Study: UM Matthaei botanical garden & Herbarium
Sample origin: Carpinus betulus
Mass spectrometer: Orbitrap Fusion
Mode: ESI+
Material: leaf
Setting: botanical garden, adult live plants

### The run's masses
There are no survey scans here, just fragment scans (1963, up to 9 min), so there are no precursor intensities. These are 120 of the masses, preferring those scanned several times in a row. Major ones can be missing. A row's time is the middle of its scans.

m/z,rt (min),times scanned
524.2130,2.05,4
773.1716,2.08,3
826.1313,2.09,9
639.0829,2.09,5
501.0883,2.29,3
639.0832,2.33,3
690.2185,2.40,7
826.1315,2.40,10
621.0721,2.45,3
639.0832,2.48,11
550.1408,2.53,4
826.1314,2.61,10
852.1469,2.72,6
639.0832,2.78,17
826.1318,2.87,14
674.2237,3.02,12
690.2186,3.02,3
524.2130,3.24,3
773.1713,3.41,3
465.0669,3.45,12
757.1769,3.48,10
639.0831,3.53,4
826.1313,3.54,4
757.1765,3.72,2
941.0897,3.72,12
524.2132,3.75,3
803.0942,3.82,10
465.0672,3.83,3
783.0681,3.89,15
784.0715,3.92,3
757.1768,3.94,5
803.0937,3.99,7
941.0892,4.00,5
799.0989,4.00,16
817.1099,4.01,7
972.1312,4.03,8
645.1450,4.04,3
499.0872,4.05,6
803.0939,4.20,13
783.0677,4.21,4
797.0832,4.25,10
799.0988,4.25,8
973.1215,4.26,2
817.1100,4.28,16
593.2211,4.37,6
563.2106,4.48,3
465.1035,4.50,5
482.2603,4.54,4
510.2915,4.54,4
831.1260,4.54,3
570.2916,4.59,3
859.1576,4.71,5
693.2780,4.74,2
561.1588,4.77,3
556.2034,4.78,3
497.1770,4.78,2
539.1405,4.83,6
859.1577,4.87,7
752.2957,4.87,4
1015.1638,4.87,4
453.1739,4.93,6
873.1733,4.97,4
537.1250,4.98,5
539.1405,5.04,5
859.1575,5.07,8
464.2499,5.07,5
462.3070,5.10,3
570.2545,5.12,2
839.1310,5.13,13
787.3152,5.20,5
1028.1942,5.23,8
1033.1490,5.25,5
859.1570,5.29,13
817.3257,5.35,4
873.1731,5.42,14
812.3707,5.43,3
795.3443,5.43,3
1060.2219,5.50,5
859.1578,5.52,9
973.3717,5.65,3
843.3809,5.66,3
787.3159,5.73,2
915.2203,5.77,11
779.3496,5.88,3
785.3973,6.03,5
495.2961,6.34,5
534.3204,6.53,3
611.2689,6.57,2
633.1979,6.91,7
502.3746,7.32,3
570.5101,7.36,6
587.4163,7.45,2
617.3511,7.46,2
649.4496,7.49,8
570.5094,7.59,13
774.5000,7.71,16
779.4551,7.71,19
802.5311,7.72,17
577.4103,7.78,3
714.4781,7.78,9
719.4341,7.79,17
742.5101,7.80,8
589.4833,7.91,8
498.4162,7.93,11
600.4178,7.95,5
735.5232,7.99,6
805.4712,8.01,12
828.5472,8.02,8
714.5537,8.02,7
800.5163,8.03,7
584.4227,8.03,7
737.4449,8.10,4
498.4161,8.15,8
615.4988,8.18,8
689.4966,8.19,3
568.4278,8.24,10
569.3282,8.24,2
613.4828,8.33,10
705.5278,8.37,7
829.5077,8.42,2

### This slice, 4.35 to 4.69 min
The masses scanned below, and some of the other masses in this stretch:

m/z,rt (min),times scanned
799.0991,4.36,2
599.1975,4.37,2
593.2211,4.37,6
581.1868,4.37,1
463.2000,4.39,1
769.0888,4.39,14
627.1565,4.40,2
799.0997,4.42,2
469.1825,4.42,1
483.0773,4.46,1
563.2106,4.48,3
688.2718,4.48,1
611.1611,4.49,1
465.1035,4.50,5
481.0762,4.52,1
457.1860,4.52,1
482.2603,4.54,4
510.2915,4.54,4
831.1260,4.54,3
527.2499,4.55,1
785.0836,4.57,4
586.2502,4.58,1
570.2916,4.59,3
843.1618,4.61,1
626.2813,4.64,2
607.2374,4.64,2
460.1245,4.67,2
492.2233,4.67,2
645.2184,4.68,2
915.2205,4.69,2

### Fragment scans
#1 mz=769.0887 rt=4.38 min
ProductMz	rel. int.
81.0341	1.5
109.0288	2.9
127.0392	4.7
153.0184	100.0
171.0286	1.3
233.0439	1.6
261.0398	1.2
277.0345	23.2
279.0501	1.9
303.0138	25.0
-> The ion is C34H25O21+. (p = 0.98).
Annotated peaks: m/z 153.0184 C7H5O4+ | m/z 277.0345 C13H9O7+

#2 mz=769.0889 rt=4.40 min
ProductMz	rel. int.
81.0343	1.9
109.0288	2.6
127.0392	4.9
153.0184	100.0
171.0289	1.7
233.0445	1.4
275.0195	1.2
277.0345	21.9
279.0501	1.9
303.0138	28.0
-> The ion is C34H25O21+. (p = 0.98). Likely class: Tannins.
Annotated peaks: m/z 153.0184 C7H5O4+ | m/z 277.0345 C13H9O7+

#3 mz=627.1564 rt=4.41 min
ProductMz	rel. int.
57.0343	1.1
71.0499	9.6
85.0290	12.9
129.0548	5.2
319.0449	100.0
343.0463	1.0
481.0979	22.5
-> Tentatively CC1OC(Oc2c(-c3cc(O)c(O)c(O)c3)oc3cc(OC4OC(CO)C(O)C(O)C4O)cc(O)c3c2=O)C(O)C(O)C1O or a related isomer (C27H30O17, [M+H]+). (p = 0.51). Likely class: Flavonoids.
Annotated peaks: m/z 71.0499 C4H7O+ | m/z 85.0290 C4H5O2+ | m/z 129.0548 C6H9O3+ | m/z 319.0449 C15H11O8+ | m/z 481.0979 C21H21O13+

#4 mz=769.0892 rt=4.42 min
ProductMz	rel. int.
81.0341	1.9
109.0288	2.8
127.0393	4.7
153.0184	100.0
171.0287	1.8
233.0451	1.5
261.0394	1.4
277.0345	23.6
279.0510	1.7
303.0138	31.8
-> The ion is C34H25O21+. (p = 0.98). Likely class: Tannins.
Annotated peaks: m/z 153.0184 C7H5O4+ | m/z 277.0345 C13H9O7+

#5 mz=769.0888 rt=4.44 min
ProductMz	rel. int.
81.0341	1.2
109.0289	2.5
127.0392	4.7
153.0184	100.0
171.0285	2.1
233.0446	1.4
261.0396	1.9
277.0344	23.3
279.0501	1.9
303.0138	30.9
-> The ion is C34H25O21+. (p = 0.98). Likely class: Tannins.
Annotated peaks: m/z 153.0184 C7H5O4+ | m/z 277.0344 C13H9O7+

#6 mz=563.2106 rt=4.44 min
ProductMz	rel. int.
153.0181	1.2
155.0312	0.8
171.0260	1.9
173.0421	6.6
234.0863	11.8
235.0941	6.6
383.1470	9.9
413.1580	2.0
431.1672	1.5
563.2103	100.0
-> Ion C26H36NaO12+, likely [M+Na]+ of C26H36O12; structure open. (p = 1.00). Likely class: Lignan glycosides.
Annotated peaks: m/z 153.0181 C7H5O4+ | m/z 155.0312 C5H8NaO4+ | m/z 171.0260 C5H8NaO5+ | m/z 173.0421 C5H10NaO5+ | m/z 234.0863 C11H15NaO4+• | m/z 235.0941 C11H16NaO4+ | m/z 383.1470 C20H24NaO6+ | m/z 431.1672 C21H28NaO8+ | m/z 563.2103 C26H36NaO12+ precursor
Chance of each structure for C26H36O12 [M+Na]+: COc1cc(C(OC2OCC(O)C(O)C2O)C(CO)Oc2c(OC)cc(CCCO)cc2OC)ccc1O (in silico), p=0.15 | something else, p=0.85

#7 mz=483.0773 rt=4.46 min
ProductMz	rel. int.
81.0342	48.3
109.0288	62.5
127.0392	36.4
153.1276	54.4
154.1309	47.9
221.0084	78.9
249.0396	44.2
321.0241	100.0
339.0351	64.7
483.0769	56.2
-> The ion is C20H19O14+. (p = 0.99).
Annotated peaks: m/z 81.0342 C5H5O+ | m/z 109.0288 C6H5O2+ | m/z 249.0396 C12H9O6+ | m/z 321.0241 C14H9O9+ | m/z 339.0351 C14H11O10+ | m/z 483.0769 C20H19O14+ precursor

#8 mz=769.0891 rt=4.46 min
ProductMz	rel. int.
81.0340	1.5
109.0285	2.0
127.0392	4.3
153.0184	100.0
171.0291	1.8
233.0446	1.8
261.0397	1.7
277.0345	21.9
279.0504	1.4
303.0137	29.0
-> The ion is C34H25O21+. (p = 0.98). Likely class: Tannins.
Annotated peaks: m/z 153.0184 C7H5O4+ | m/z 277.0345 C13H9O7+

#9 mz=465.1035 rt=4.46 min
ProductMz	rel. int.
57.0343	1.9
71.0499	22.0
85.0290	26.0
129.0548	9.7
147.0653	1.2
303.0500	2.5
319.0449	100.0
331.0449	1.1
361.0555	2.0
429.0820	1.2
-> The ion is C21H21O12+. (p = 1.00). Likely class: Flavonoids. Possibly formed in the source.
Annotated peaks: m/z 71.0499 C4H7O+ | m/z 85.0290 C4H5O2+ | m/z 129.0548 C6H9O3+ | m/z 319.0449 C15H11O8+

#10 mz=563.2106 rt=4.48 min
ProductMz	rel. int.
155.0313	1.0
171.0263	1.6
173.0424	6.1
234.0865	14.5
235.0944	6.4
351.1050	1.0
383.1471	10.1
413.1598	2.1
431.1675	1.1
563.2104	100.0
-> Ion C26H36NaO12+, likely [M+Na]+ of C26H36O12; structure open. (p = 1.00). Likely class: Lignan glycosides.
Annotated peaks: m/z 155.0313 C5H8NaO4+ | m/z 171.0263 C5H8NaO5+ | m/z 173.0424 C5H10NaO5+ | m/z 234.0865 C11H15NaO4+• | m/z 235.0944 C11H16NaO4+ | m/z 351.1050 C15H20NaO8+ | m/z 383.1471 C20H24NaO6+ | m/z 413.1598 C23H25O7+ | m/z 431.1675 C21H28NaO8+ | m/z 563.2104 C26H36NaO12+ precursor
Chance of each structure for C26H36O12 [M+Na]+: COc1cc(C(OC2OCC(O)C(O)C2O)C(CO)Oc2c(OC)cc(CCCO)cc2OC)ccc1O (in silico), p=0.15 | something else, p=0.85

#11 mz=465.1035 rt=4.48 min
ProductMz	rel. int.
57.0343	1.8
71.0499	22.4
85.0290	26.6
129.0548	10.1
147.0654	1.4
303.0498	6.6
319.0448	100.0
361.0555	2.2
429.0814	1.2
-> The ion is C21H21O12+. Possibly formed in the source. (p = 1.00).
Annotated peaks: m/z 71.0499 C4H7O+ | m/z 85.0290 C4H5O2+ | m/z 129.0548 C6H9O3+ | m/z 303.0498 C15H11O7+ | m/z 319.0448 C15H11O8+

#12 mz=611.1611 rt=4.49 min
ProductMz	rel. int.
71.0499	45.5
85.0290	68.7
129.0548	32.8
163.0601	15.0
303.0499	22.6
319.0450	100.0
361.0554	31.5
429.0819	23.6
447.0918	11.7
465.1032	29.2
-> The ion is C27H31O16+. (p = 0.99). Likely class: Flavonoids.
Annotated peaks: m/z 71.0499 C4H7O+ | m/z 85.0290 C4H5O2+ | m/z 129.0548 C6H9O3+ | m/z 163.0601 C6H11O5+ | m/z 303.0499 C15H11O7+ | m/z 319.0450 C15H11O8+ | m/z 361.0554 C17H13O9+ | m/z 429.0819 C21H17O10+ | m/z 447.0918 C21H19O11+ | m/z 465.1032 C21H21O12+

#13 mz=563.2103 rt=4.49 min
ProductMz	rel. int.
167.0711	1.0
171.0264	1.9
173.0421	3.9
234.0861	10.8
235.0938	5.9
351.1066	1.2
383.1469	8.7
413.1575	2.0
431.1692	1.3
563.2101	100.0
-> Ion C26H36NaO12+, likely [M+Na]+ of C26H36O12; structure open. (p = 0.99). Likely class: Lignan glycosides.
Annotated peaks: m/z 167.0711 C9H11O3+ | m/z 171.0264 C5H8NaO5+ | m/z 173.0421 C5H10NaO5+ | m/z 234.0861 C11H15NaO4+• | m/z 235.0938 C11H16NaO4+ | m/z 383.1469 C20H24NaO6+ | m/z 413.1575 C21H26NaO7+ | m/z 431.1692 C21H28NaO8+ | m/z 563.2101 C26H36NaO12+ precursor
Chance of each structure for C26H36O12 [M+Na]+: COc1cc(C(OC2OCC(O)C(O)C2O)C(CO)Oc2c(OC)cc(CCCO)cc2OC)ccc1O (in silico), p=0.15 | something else, p=0.85

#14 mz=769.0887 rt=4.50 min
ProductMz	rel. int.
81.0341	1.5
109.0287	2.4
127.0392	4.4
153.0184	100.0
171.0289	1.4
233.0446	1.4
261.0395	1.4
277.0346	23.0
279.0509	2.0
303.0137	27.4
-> The ion is C34H25O21+. (p = 0.98). Likely class: Tannins.
Annotated peaks: m/z 153.0184 C7H5O4+ | m/z 277.0346 C13H9O7+

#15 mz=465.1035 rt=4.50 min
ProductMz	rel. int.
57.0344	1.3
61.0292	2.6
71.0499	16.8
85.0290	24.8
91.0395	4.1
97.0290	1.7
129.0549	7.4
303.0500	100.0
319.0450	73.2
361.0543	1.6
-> The ion is C21H21O12+. (p = 1.00). Likely class: Flavonoids. Possibly formed in the source.
Annotated peaks: m/z 71.0499 C4H7O+ | m/z 85.0290 C4H5O2+ | m/z 91.0395 C3H7O3+ | m/z 129.0549 C6H9O3+ | m/z 303.0500 C15H11O7+ | m/z 319.0450 C15H11O8+

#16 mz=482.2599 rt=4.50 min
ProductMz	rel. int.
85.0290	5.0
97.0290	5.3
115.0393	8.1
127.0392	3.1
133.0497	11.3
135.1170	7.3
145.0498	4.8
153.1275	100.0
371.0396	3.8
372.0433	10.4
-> Ion C21H40NO11+, likely [M+NH4]+ of C21H36O11; structure open. (p = 0.96).
Annotated peaks: m/z 85.0290 C4H5O2+ | m/z 97.0290 C5H5O2+ | m/z 115.0393 C5H7O3+ | m/z 133.0497 C5H9O4+ | m/z 135.1170 C10H15+ | m/z 145.0498 C6H9O4+ | m/z 153.1275 C10H17O+
Chance of each structure for C21H36O11 [M+NH4]+: C=CC1(C)CCC(C(C)(C)OC2OC(COC3OCC(O)(CO)C3O)C(O)C(O)C2O)O1, p=0.13 | CC1(C)C2CCC(O)(COC3OC(COC4OCC(O)(CO)C4O)C(O)C(O)C3O)C1C2, p=0.04 | CC1(C)OC2(C)CCC1CC2OC1OC(COC2OCC(O)(CO)C2O)C(O)C(O)C1O, p=0.04 | Linalool oxide D 3-[apiosyl-(1->6)-glucoside], C=CC1(C)CCC(OC2OC(COC3OCC(O)(CO)C3O)C(O)C(O)C2O)C(C)(C)O1, p=0.04 | something else, p=0.75

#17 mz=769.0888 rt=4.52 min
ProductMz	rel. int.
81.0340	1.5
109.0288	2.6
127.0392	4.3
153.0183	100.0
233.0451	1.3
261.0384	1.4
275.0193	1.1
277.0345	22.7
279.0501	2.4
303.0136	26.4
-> The ion is C34H25O21+. (p = 0.98). Likely class: Tannins.
Annotated peaks: m/z 153.0183 C7H5O4+ | m/z 277.0345 C13H9O7+

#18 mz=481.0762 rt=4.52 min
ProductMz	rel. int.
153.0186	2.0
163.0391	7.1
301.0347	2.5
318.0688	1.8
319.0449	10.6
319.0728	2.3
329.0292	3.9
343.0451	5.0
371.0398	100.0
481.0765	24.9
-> Ion C24H17O11+, likely [M+H]+ of C24H16O11; structure open. (p = 0.99).
Annotated peaks: m/z 163.0391 C9H7O3+ | m/z 319.0449 C15H11O8+ | m/z 343.0451 C17H11O8+ | m/z 371.0398 C18H11O9+ | m/z 481.0765 C24H17O11+ precursor

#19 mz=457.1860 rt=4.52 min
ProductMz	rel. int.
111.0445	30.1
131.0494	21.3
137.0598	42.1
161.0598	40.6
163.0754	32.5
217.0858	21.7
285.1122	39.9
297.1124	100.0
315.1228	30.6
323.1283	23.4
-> The ion is C25H29O8+. (p = 0.93).
Annotated peaks: m/z 111.0445 C6H7O2+ | m/z 131.0494 C9H7O+ | m/z 137.0598 C8H9O2+ | m/z 161.0598 C10H9O2+ | m/z 163.0754 C10H11O2+ | m/z 217.0858 C13H13O3+ | m/z 285.1122 C17H17O4+ | m/z 297.1124 C18H17O4+ | m/z 315.1228 C18H19O5+ | m/z 323.1283 C20H19O4+

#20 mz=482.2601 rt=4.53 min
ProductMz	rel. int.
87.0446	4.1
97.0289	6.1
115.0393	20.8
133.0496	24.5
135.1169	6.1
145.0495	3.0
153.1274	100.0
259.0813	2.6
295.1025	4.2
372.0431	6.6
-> Ion C21H40NO11+, likely [M+NH4]+ of C21H36O11; structure open. (p = 0.97).
Annotated peaks: m/z 87.0446 C4H7O2+ | m/z 97.0289 C5H5O2+ | m/z 115.0393 C5H7O3+ | m/z 133.0496 C5H9O4+ | m/z 135.1169 C10H15+ | m/z 153.1274 C10H17O+ | m/z 295.1025 C11H19O9+
Chance of each structure for C21H36O11 [M+NH4]+: C=CC1(C)CCC(C(C)(C)OC2OC(COC3OCC(O)(CO)C3O)C(O)C(O)C2O)O1, p=0.13 | CC1(C)C2CCC(O)(COC3OC(COC4OCC(O)(CO)C4O)C(O)C(O)C3O)C1C2, p=0.04 | CC1(C)OC2(C)CCC1CC2OC1OC(COC2OCC(O)(CO)C2O)C(O)C(O)C1O, p=0.04 | Linalool oxide D 3-[apiosyl-(1->6)-glucoside], C=CC1(C)CCC(OC2OC(COC3OCC(O)(CO)C3O)C(O)C(O)C2O)C(C)(C)O1, p=0.04 | something else, p=0.75

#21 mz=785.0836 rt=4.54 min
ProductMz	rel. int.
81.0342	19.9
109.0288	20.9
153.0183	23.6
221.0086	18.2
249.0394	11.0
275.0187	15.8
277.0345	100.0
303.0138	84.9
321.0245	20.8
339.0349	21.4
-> Ion C34H25O22+, likely [M+H]+ of C34H24O22; structure open. (p = 0.83). Likely class: Tannins.
Annotated peaks: m/z 81.0342 C5H5O+ | m/z 109.0288 C6H5O2+ | m/z 153.0183 C7H5O4+ | m/z 249.0394 C12H9O6+ | m/z 275.0187 C13H7O7+ | m/z 277.0345 C13H9O7+ | m/z 321.0245 C14H9O9+ | m/z 339.0349 C14H11O10+

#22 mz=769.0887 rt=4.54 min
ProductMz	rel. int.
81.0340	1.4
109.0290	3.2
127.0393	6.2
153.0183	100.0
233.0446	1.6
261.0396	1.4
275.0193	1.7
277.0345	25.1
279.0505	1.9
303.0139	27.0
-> The ion is C34H25O21+. (p = 0.98). Likely class: Tannins.
Annotated peaks: m/z 153.0183 C7H5O4+ | m/z 277.0345 C13H9O7+

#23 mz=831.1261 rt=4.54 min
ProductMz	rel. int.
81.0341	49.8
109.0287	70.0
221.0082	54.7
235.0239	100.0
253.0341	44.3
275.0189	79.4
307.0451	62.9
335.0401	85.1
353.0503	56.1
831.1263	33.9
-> Ion formula probably C36H31O23+. (p = 0.79).
Annotated peaks: m/z 81.0341 C5H5O+ | m/z 109.0287 C6H5O2+ | m/z 235.0239 C11H7O6+ | m/z 253.0341 C11H9O7+ | m/z 275.0189 C13H7O7+ | m/z 307.0451 C14H11O8+ | m/z 335.0401 C15H11O9+ | m/z 353.0503 C15H13O10+ | m/z 831.1263 C36H31O23+ precursor

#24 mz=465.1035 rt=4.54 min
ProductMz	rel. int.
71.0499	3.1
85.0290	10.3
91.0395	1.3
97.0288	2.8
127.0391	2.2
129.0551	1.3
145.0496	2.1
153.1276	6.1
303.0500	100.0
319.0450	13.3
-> Level 2: Hyperoside | C21H20O12 | [M+H]+ | O=c1c(OC2OC(CO)C(O)C(O)C2O)c(-c2ccc(O)c(O)c2)oc2cc(O)cc(O)c12 Ambiguous: Isoquercitroside (O=c1c(OC2OC(C(O)CO)C(O)C2O)c(-c2ccc(O)c(O)c2)oc2cc(O)cc(O)c12) fits too.
Annotated peaks: m/z 85.0290 C4H5O2+ | m/z 91.0395 C3H7O3+ | m/z 97.0288 C5H5O2+ | m/z 145.0496 C6H9O4+ | m/z 303.0500 C15H11O7+

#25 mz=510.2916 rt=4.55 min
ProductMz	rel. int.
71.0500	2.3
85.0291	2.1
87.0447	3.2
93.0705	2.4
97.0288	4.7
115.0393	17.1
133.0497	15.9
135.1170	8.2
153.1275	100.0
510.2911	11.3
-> Ion formula probably C23H44NO11+. (p = 0.61).
Annotated peaks: m/z 97.0288 C5H5O2+ | m/z 115.0393 C5H7O3+ | m/z 133.0497 C5H9O4+ | m/z 135.1170 C10H15+ | m/z 153.1275 C10H17O+ | m/z 510.2911 C23H44NO11+ precursor

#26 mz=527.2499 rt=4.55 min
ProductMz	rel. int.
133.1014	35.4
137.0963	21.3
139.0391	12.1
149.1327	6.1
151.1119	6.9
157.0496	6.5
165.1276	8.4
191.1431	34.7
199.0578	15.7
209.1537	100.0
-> The ion is C26H39O11+. (p = 0.94). Likely class: Fatty Acyls.
Annotated peaks: m/z 133.1014 C10H13+ | m/z 137.0963 C9H13O+ | m/z 139.0391 C7H7O3+ | m/z 149.1327 C11H17+ | m/z 151.1119 C10H15O+ | m/z 157.0496 C7H9O4+ | m/z 165.1276 C11H17O+ | m/z 191.1431 C13H19O+ | m/z 209.1537 C13H21O2+

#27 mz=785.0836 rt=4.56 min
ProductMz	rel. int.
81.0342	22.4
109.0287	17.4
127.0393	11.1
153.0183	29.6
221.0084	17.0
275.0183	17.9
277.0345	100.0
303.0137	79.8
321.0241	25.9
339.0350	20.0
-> Ion C34H25O22+, likely [M+H]+ of C34H24O22; structure open. (p = 0.83). Likely class: Tannins.
Annotated peaks: m/z 81.0342 C5H5O+ | m/z 109.0287 C6H5O2+ | m/z 153.0183 C7H5O4+ | m/z 275.0183 C13H7O7+ | m/z 277.0345 C13H9O7+ | m/z 321.0241 C14H9O9+ | m/z 339.0350 C14H11O10+

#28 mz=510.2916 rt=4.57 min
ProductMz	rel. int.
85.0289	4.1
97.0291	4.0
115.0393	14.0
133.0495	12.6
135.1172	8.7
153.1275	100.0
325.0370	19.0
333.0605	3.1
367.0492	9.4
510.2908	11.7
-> Ion formula probably C23H44NO11+. (p = 0.61).
Annotated peaks: m/z 85.0289 C4H5O2+ | m/z 97.0291 C5H5O2+ | m/z 115.0393 C5H7O3+ | m/z 133.0495 C5H9O4+ | m/z 135.1172 C10H15+ | m/z 153.1275 C10H17O+ | m/z 510.2908 C23H44NO11+ precursor

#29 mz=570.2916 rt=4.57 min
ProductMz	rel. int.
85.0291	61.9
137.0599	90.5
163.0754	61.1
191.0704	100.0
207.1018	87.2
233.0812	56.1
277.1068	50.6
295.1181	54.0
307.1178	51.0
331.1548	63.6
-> Ion C28H44NO11+, likely [M+NH4]+ of C28H40O11; structure open. A better scan would help confirm this. (p = 0.84).
Annotated peaks: m/z 85.0291 C4H5O2+ | m/z 137.0599 C8H9O2+ | m/z 163.0754 C10H11O2+ | m/z 191.0704 C11H11O3+ | m/z 207.1018 C12H15O3+ | m/z 233.0812 C13H13O4+ | m/z 277.1068 C15H17O5+ | m/z 295.1181 C15H19O6+ | m/z 307.1178 C16H19O6+ | m/z 331.1548 C19H23O5+

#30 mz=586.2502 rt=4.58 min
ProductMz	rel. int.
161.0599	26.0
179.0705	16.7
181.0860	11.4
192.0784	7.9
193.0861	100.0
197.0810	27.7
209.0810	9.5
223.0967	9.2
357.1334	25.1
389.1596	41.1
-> Ion C27H40NO13+, likely [M+NH4]+ of C27H36O13; structure open. (p = 0.99).
Annotated peaks: m/z 161.0599 C10H9O2+ | m/z 179.0705 C10H11O3+ | m/z 181.0860 C10H13O3+ | m/z 193.0861 C11H13O3+ | m/z 197.0810 C10H13O4+ | m/z 209.0810 C11H13O4+ | m/z 223.0967 C12H15O4+ | m/z 389.1596 C21H25O7+

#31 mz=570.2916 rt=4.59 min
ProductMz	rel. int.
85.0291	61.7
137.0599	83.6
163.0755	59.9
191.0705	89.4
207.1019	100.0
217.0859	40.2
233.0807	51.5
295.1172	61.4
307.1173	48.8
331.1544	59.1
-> Ion C28H44NO11+, likely [M+NH4]+ of C28H40O11; structure open. (p = 0.90).
Annotated peaks: m/z 85.0291 C4H5O2+ | m/z 137.0599 C8H9O2+ | m/z 163.0755 C10H11O2+ | m/z 191.0705 C11H11O3+ | m/z 207.1019 C12H15O3+ | m/z 217.0859 C13H13O3+ | m/z 233.0807 C13H13O4+ | m/z 295.1172 C15H19O6+ | m/z 307.1173 C16H19O6+ | m/z 331.1544 C19H23O5+

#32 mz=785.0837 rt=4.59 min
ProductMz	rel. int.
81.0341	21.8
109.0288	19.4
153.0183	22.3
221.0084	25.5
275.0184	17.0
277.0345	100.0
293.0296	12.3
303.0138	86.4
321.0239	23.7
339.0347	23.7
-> Ion C34H25O22+, likely [M+H]+ of C34H24O22; structure open. (p = 0.83).
Annotated peaks: m/z 81.0341 C5H5O+ | m/z 109.0288 C6H5O2+ | m/z 153.0183 C7H5O4+ | m/z 275.0184 C13H7O7+ | m/z 277.0345 C13H9O7+ | m/z 293.0296 C13H9O8+ | m/z 321.0239 C14H9O9+ | m/z 339.0347 C14H11O10+

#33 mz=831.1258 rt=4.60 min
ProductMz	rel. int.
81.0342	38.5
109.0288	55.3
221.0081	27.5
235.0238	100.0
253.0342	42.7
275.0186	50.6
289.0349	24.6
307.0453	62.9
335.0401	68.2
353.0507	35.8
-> Ion formula probably C36H31O23+. (p = 0.79).
Annotated peaks: m/z 81.0342 C5H5O+ | m/z 109.0288 C6H5O2+ | m/z 235.0238 C11H7O6+ | m/z 253.0342 C11H9O7+ | m/z 275.0186 C13H7O7+ | m/z 289.0349 C14H9O7+ | m/z 307.0453 C14H11O8+ | m/z 335.0401 C15H11O9+ | m/z 353.0507 C15H13O10+

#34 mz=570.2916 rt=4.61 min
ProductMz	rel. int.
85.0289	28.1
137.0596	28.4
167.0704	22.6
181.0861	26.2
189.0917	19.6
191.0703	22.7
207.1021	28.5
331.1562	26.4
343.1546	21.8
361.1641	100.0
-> Ion C28H44NO11+, likely [M+NH4]+ of C28H40O11; structure open. A better scan would help confirm this. (p = 0.84).
Annotated peaks: m/z 85.0289 C4H5O2+ | m/z 137.0596 C8H9O2+ | m/z 167.0704 C9H11O3+ | m/z 181.0861 C10H13O3+ | m/z 189.0917 C12H13O2+ | m/z 191.0703 C11H11O3+ | m/z 207.1021 C12H15O3+ | m/z 361.1641 C20H25O6+

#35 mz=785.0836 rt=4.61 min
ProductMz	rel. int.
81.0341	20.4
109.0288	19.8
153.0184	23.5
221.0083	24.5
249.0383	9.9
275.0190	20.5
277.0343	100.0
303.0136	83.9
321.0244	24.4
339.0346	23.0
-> Ion C34H25O22+, likely [M+H]+ of C34H24O22; structure open. (p = 0.83).
Annotated peaks: m/z 81.0341 C5H5O+ | m/z 109.0288 C6H5O2+ | m/z 153.0184 C7H5O4+ | m/z 275.0190 C13H7O7+ | m/z 277.0343 C13H9O7+ | m/z 321.0244 C14H9O9+ | m/z 339.0346 C14H11O10+

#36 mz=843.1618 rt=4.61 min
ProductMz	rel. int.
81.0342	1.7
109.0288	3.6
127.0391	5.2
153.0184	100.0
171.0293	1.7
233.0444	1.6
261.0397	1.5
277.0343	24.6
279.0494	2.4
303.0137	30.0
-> Ion formula probably C38H35O22+. (p = 0.87). Likely class: Tannins.
Annotated peaks: m/z 153.0184 C7H5O4+ | m/z 277.0343 C13H9O7+

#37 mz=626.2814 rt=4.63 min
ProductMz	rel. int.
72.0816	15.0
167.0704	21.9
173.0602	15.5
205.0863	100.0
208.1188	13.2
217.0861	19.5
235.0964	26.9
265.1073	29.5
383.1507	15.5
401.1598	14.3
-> Ion C30H44NO13+, likely [M+NH4]+ of C30H40O13; structure open. (p = 0.96). Likely class: Lignan glycosides.
Annotated peaks: m/z 167.0704 C9H11O3+ | m/z 173.0602 C11H9O2+ | m/z 205.0863 C12H13O3+ | m/z 208.1188 C8H18NO5+ | m/z 217.0861 C13H13O3+ | m/z 235.0964 C13H15O4+ | m/z 265.1073 C14H17O5+ | m/z 401.1598 C22H25O7+

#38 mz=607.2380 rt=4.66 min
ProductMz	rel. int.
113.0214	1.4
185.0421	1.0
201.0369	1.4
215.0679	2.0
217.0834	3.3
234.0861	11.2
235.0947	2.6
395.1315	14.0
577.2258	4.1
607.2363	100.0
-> Ion formula probably C28H40NaO13+. (p = 0.73).
Annotated peaks: m/z 113.0214 C3H6NaO3+ | m/z 185.0421 C6H10NaO5+ | m/z 201.0369 C6H10NaO6+ | m/z 215.0679 C11H12NaO3+ | m/z 217.0834 C11H14NaO3+ | m/z 234.0861 C11H15NaO4+• | m/z 235.0947 C11H16NaO4+ | m/z 395.1315 C17H24NaO9+ | m/z 577.2258 C27H38NaO12+ | m/z 607.2363 C28H40NaO13+ precursor
Chance of each structure for C28H40O13 [M+Na]+: COc1cc(CCCO)cc(OC)c1OC(CO)Cc1cc(OC)c(OC2OC(CO)C(O)C(O)C2O)c(OC)c1, p=0.35 | COc1cc(CCCO)cc(OC)c1OC(C)C(O)c1cc(OC)c(OC2OC(CO)C(O)C(O)C2O)c(OC)c1 (in silico), p=0.03 | something else, p=0.62

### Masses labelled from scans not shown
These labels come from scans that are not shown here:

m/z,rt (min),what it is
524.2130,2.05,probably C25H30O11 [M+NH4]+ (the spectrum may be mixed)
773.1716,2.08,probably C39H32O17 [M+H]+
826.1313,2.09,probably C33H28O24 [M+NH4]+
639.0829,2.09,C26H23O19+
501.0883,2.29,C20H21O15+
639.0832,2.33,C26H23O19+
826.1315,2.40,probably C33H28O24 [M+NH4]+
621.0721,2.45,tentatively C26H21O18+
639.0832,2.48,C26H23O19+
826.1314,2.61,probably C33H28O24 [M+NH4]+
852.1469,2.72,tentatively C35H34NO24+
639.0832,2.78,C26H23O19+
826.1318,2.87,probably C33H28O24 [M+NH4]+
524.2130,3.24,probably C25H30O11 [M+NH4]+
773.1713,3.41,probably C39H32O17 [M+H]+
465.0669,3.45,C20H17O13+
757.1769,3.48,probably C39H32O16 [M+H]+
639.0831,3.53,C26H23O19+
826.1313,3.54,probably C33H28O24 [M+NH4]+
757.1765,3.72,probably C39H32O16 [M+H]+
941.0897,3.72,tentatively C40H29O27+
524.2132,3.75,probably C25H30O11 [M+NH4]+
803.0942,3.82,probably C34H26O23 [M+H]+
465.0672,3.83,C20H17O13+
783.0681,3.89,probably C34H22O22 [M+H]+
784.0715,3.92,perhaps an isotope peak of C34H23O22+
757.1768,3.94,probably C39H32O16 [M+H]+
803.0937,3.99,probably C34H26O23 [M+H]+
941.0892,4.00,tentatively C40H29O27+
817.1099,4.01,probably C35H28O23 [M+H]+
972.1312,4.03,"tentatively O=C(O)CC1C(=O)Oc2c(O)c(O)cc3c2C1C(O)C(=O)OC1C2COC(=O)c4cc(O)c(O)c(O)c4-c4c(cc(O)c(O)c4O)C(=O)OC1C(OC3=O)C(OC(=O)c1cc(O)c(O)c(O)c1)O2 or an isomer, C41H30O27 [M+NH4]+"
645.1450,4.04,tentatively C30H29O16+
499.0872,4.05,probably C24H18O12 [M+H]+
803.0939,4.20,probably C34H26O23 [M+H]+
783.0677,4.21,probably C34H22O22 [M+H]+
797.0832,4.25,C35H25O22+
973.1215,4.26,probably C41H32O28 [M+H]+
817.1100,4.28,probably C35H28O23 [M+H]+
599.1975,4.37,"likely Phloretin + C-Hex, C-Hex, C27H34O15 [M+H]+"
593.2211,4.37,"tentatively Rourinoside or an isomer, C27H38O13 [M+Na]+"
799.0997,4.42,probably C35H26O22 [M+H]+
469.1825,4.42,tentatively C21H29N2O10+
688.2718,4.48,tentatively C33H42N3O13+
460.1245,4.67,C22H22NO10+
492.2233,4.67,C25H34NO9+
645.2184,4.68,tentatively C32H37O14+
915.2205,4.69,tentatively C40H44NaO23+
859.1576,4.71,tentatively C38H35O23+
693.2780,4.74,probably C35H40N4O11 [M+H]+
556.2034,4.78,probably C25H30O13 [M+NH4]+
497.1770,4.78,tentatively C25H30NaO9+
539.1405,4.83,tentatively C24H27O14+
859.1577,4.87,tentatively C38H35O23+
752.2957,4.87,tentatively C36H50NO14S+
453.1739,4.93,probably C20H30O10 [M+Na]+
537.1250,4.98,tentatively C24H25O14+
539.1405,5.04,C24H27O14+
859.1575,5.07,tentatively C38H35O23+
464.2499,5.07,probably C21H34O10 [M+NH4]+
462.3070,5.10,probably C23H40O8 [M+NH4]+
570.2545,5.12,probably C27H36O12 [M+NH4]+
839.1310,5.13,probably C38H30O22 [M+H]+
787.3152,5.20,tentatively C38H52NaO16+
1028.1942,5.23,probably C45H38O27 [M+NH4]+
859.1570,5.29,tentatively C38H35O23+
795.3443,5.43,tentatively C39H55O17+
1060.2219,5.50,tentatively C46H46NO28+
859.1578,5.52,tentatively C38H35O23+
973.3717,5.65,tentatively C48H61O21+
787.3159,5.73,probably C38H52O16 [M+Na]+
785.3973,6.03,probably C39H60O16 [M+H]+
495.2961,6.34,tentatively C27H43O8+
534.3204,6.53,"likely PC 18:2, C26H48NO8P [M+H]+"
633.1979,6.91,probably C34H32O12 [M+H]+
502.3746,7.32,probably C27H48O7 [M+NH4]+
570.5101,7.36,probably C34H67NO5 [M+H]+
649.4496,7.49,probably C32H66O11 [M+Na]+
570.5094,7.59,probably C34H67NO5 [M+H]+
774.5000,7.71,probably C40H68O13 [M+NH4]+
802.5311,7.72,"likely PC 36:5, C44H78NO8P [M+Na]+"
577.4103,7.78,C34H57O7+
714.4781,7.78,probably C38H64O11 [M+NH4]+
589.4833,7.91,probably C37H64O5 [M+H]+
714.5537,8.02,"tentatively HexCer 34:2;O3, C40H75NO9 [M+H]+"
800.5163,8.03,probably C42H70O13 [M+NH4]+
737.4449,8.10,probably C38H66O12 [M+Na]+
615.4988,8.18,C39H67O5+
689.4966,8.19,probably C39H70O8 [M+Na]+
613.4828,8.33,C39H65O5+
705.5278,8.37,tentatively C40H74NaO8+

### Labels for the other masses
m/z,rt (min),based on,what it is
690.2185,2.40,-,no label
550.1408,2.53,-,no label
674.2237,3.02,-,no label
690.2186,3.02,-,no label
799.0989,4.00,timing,probably [M+H-H2O]+ of the molecule that gives 817.1099 (C35H28O23)
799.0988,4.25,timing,probably [M+H-H2O]+ of the molecule that gives 817.1100 (C35H28O23)
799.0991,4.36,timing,probably [M+H-H2O]+ of the molecule that gives 817.1100 (C35H28O23)
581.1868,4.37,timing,"probably [M+H-H2O]+ of the molecule that gives 599.1975 (likely Phloretin + C-Hex, C-Hex)"
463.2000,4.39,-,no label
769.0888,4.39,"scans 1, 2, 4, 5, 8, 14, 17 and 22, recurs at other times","C34H25O21+ (perhaps background, or a peak's tail)"
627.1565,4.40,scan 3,"tentatively CC1OC(Oc2c(-c3cc(O)c(O)c(O)c3)oc3cc(OC4OC(CO)C(O)C(O)C4O)cc(O)c3c2=O)C(O)C(O)C1O or an isomer, C27H30O17 [M+H]+"
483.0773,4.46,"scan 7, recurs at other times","C20H19O14+ (perhaps background, or a peak's tail)"
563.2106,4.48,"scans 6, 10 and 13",probably C26H36O12 [M+Na]+
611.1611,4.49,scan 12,C27H31O16+
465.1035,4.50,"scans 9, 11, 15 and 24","putatively Hyperoside or an isomer, C21H20O12 [M+H]+"
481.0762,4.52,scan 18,probably C24H16O11 [M+H]+
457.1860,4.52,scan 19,C25H29O8+
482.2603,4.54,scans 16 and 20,probably C21H36O11 [M+NH4]+
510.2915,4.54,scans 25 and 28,tentatively C23H44NO11+
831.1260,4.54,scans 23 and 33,tentatively C36H31O23+
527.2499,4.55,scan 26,C26H39O11+
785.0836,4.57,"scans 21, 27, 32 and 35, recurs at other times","probably C34H24O22 [M+H]+ (perhaps background, or a peak's tail)"
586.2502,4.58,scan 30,probably C27H36O13 [M+NH4]+
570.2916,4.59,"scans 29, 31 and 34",probably C28H40O11 [M+NH4]+
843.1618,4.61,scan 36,tentatively C38H35O22+
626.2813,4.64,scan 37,probably C30H40O13 [M+NH4]+
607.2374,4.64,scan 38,tentatively C28H40NaO13+
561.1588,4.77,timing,probably [M+Na]+ of the molecule that gives 556.2034 (C25H30O13)
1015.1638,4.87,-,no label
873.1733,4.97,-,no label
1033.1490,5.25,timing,probably [M+Na]+ of the molecule that gives 1028.1942 (C45H38O27)
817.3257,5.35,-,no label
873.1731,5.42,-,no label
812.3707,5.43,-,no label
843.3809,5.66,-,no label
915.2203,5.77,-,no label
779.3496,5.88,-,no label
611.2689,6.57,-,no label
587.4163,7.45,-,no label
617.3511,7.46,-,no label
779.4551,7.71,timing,probably [M+Na]+ of the molecule that gives 774.5000 (C40H68O13)
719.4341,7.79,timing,probably [M+Na]+ of the molecule that gives 714.4781 (C38H64O11)
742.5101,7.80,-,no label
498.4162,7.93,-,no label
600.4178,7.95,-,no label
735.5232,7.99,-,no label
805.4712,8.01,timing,probably [M+Na]+ of the molecule that gives 800.5163 (C42H70O13)
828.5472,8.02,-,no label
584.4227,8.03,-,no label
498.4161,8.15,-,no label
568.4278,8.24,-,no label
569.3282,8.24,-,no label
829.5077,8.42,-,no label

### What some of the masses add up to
- At 4.01 min, 2 masses probably come from one molecule, C35H28O23: 817.1099 [M+H]+ and 799.0989 [M+H-H2O]+.
- At 4.28 min, 3 masses probably come from one molecule, C35H28O23: 817.1100 [M+H]+, 799.0988 [M+H-H2O]+ and 799.0991 [M+H-H2O]+.
- At 4.37 min, 2 masses probably come from one molecule, likely Phloretin + C-Hex, C-Hex (C27H34O15): 599.1975 [M+H]+ and 581.1868 [M+H-H2O]+.
- At 4.78 min, 2 masses probably come from one molecule, C25H30O13: 556.2034 [M+NH4]+ and 561.1588 [M+Na]+.
- At 5.23 min, 2 masses probably come from one molecule, C45H38O27: 1028.1942 [M+NH4]+ and 1033.1490 [M+Na]+.
- At 7.71 min, 2 masses probably come from one molecule, C40H68O13: 774.5000 [M+NH4]+ and 779.4551 [M+Na]+.
- At 7.78 min, 2 masses probably come from one molecule, C38H64O11: 714.4781 [M+NH4]+ and 719.4341 [M+Na]+.
- At 8.03 min, 2 masses probably come from one molecule, C42H70O13: 800.5163 [M+NH4]+ and 805.4712 [M+Na]+.